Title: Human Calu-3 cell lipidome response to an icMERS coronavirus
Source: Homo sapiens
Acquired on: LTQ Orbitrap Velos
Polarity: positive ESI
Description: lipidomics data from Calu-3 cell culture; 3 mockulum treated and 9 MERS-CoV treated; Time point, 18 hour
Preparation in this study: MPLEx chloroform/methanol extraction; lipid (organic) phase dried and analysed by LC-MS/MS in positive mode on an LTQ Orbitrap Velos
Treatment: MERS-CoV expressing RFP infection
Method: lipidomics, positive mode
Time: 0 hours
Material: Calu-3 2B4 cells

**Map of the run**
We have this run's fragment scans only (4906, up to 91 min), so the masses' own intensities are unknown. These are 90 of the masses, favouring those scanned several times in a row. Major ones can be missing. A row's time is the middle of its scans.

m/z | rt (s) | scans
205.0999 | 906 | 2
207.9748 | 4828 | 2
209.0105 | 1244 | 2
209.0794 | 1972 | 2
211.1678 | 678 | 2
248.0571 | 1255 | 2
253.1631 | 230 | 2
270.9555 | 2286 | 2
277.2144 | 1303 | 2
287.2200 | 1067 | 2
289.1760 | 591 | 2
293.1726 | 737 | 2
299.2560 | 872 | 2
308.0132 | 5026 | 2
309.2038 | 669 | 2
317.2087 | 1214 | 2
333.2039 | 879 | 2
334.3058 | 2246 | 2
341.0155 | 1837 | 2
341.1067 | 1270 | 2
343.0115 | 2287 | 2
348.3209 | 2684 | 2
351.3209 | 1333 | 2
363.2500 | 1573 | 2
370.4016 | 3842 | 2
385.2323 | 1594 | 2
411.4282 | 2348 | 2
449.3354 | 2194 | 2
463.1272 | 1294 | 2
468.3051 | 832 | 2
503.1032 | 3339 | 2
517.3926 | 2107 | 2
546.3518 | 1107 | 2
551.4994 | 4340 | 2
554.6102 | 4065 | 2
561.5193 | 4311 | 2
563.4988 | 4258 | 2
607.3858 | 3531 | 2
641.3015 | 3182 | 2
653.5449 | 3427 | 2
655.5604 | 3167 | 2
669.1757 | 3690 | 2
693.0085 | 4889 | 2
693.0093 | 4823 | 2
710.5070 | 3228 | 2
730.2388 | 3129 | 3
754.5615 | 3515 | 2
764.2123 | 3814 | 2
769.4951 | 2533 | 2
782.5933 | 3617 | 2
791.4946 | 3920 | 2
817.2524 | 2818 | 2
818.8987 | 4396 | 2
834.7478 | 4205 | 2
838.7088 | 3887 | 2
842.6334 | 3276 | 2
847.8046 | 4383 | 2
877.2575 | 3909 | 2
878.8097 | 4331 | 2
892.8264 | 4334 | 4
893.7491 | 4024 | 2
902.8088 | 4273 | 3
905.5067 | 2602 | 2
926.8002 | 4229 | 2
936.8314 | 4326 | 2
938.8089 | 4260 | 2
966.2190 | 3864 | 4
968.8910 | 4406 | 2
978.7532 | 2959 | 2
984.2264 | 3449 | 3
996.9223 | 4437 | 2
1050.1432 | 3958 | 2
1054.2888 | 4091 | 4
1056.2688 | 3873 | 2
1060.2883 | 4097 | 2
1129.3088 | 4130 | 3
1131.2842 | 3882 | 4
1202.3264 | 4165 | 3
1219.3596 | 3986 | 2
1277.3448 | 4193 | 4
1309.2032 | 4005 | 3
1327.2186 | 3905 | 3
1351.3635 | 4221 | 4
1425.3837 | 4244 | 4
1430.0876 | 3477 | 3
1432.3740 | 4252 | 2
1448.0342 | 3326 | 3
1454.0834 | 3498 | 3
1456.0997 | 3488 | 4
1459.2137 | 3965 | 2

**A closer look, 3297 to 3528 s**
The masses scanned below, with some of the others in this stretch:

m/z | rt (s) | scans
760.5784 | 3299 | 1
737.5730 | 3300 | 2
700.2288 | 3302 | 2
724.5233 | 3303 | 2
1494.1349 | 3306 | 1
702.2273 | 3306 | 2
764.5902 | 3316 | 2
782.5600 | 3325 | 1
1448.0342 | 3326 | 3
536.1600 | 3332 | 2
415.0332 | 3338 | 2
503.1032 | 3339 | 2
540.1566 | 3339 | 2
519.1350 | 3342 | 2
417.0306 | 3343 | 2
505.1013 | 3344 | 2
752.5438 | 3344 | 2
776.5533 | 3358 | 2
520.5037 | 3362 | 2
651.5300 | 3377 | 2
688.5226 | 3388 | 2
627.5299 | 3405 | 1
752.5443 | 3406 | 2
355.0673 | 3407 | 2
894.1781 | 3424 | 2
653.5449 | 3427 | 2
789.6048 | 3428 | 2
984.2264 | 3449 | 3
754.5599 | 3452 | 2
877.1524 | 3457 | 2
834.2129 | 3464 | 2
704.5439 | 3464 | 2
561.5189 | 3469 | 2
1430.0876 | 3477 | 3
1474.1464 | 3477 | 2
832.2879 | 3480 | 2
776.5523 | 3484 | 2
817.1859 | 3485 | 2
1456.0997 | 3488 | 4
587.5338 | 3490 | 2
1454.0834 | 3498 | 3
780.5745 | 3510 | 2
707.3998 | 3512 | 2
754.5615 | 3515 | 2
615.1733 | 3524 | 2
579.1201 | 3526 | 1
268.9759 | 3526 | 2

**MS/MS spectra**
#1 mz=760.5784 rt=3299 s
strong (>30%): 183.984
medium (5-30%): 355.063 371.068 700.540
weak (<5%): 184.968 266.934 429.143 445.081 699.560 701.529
Best ion formula, uncertain: C42H83NO8P+. This ion alone may not settle the call. Some main peaks are unassigned, so the spectrum may be mixed.

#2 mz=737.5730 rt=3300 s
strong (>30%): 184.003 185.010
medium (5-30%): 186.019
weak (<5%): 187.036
Ranked ion formulas (unconfirmed): C39H82N2O8P+, score 0.11. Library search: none.

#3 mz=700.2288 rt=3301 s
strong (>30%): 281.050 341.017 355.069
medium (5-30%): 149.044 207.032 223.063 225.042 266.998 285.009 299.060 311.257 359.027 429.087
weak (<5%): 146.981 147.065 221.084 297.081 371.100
Formula: undetermined. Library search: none. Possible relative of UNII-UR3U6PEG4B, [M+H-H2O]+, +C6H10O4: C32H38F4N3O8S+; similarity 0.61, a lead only.

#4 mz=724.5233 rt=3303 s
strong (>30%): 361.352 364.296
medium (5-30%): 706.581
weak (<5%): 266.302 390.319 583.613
Likely the lipid PE 36:3 (C41H76NO8P, [M+H-H2O]+). This scan alone may not settle the call.

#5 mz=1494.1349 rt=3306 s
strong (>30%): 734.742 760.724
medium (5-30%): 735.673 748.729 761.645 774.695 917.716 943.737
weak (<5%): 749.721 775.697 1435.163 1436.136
Best ion formula, uncertain: C80H164N2NaO16P2+. This ion alone may not settle the call. Some main peaks are unassigned, so the spectrum may be mixed.

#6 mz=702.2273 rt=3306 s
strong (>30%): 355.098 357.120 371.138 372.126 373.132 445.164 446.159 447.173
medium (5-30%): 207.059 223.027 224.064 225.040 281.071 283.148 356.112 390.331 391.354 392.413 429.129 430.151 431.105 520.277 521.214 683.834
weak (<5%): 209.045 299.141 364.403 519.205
Reads as siloxane background ion. This scan alone may not settle the call.

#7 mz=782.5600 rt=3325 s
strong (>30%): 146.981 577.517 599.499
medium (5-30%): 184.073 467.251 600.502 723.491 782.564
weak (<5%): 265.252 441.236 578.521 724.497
Lipid PC 34:1 (C42H82NO8P, [M+Na]+); chains and positions are not fixed.

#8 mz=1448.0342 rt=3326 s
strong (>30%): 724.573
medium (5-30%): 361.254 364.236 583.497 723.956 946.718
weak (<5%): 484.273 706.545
Best ion formula, uncertain: C82H149N2O14P2+. This ion alone may not settle the call. Some main peaks are unassigned, so the spectrum may be mixed.

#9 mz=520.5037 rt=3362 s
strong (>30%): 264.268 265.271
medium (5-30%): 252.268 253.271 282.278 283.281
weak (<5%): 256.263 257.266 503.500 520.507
The fragments point to ceramide: Cer 18:1;O2/16:0, C34H67NO3, [M+H-H2O]+. Double-bond positions are not determined.

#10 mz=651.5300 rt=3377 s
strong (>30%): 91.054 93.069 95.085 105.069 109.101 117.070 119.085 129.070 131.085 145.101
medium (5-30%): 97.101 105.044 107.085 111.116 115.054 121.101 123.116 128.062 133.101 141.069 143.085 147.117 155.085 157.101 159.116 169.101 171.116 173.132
Likely formula C43H72O5 ([M+H-H2O]+, ion C43H71O4+). Class: Glycerolipids.

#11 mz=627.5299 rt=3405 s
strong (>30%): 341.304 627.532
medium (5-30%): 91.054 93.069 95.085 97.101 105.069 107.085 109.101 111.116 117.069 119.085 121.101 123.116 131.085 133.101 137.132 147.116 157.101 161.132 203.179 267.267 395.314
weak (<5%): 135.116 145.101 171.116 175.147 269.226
Likely formula C41H72O5 ([M+H-H2O]+, ion C41H71O4+). Class: Glycerolipids.

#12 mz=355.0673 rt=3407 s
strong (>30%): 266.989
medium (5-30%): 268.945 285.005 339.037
Reads as siloxane background ion. This scan alone may not settle the call.

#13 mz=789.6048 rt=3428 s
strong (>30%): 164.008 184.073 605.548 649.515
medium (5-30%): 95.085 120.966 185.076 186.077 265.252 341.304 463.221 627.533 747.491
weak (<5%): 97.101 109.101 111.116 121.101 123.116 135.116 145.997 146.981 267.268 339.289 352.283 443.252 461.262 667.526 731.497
Best ion formula, uncertain: C43H86N2O8P+. This ion alone may not settle the call.

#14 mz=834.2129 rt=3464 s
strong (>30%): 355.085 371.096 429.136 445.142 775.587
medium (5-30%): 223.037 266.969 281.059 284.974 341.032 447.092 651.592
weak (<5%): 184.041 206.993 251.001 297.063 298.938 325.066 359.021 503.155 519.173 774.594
Reads as siloxane background ion. This scan alone may not settle the call.

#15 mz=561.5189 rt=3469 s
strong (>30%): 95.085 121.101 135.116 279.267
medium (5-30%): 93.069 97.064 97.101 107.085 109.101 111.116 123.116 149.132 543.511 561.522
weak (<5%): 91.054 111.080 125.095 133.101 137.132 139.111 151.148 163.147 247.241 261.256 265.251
Best ion formula, uncertain: C37H69O3+.

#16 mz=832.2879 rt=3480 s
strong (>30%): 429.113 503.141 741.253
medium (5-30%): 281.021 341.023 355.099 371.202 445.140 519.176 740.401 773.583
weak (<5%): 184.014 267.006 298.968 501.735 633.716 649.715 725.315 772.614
Reads as siloxane background ion. This scan alone may not settle the call.

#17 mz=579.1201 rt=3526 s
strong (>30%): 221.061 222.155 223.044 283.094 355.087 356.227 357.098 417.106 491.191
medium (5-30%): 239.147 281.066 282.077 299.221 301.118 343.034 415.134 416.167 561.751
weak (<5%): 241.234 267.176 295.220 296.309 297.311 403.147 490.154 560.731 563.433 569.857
Reads as siloxane background ion. This scan alone may not settle the call.

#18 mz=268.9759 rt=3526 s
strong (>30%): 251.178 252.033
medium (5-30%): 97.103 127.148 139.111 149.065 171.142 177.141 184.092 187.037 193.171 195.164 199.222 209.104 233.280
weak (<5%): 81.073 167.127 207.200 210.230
Reads as inorganic or metal-containing ion. This scan alone may not settle the call.

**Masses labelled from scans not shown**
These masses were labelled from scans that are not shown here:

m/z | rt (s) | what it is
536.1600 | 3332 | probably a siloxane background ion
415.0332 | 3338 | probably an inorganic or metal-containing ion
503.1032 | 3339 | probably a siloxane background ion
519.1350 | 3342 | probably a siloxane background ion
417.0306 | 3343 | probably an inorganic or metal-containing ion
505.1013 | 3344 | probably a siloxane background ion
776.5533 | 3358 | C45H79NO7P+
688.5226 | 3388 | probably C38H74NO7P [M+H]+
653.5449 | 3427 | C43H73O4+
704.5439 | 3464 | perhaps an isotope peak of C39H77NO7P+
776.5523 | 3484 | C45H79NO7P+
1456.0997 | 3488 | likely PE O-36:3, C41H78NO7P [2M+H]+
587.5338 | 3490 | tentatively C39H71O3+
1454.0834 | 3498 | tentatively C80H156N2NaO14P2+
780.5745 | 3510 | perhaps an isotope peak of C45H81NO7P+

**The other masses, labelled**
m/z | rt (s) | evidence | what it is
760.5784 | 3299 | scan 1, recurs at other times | tentatively C42H83NO8P+ (the spectrum may be mixed) (perhaps background, or a peak's tail)
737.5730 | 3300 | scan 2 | not assigned
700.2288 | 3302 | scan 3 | not assigned
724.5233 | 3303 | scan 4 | likely PE 36:3, C41H76NO8P [M+H-H2O]+
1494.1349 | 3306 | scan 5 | tentatively C80H164N2NaO16P2+ (the spectrum may be mixed)
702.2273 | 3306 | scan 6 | probably a siloxane background ion
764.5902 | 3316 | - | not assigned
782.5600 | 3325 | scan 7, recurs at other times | PC 34:1, C42H82NO8P [M+Na]+ (perhaps background, or a peak's tail)
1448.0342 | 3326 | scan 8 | tentatively C82H149N2O14P2+ (the spectrum may be mixed)
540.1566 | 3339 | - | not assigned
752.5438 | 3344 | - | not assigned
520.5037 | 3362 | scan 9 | Cer 18:1;O2/16:0, C34H67NO3 [M+H-H2O]+
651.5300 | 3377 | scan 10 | probably C43H72O5 [M+H-H2O]+
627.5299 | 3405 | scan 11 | probably C41H72O5 [M+H-H2O]+
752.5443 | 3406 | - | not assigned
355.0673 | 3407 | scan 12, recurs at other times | probably a siloxane background ion (perhaps background, or a peak's tail)
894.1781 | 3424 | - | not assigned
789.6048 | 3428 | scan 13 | tentatively C43H86N2O8P+
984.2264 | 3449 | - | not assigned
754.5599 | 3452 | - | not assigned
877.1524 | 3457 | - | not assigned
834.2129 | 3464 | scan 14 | probably a siloxane background ion
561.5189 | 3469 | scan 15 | tentatively C37H69O3+
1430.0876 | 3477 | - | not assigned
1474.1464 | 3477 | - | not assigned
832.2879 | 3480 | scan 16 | probably a siloxane background ion
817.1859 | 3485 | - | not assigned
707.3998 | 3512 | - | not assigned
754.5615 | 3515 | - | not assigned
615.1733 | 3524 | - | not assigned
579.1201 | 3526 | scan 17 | probably a siloxane background ion
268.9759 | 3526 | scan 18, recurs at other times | probably an inorganic or metal-containing ion (perhaps background, or a peak's tail)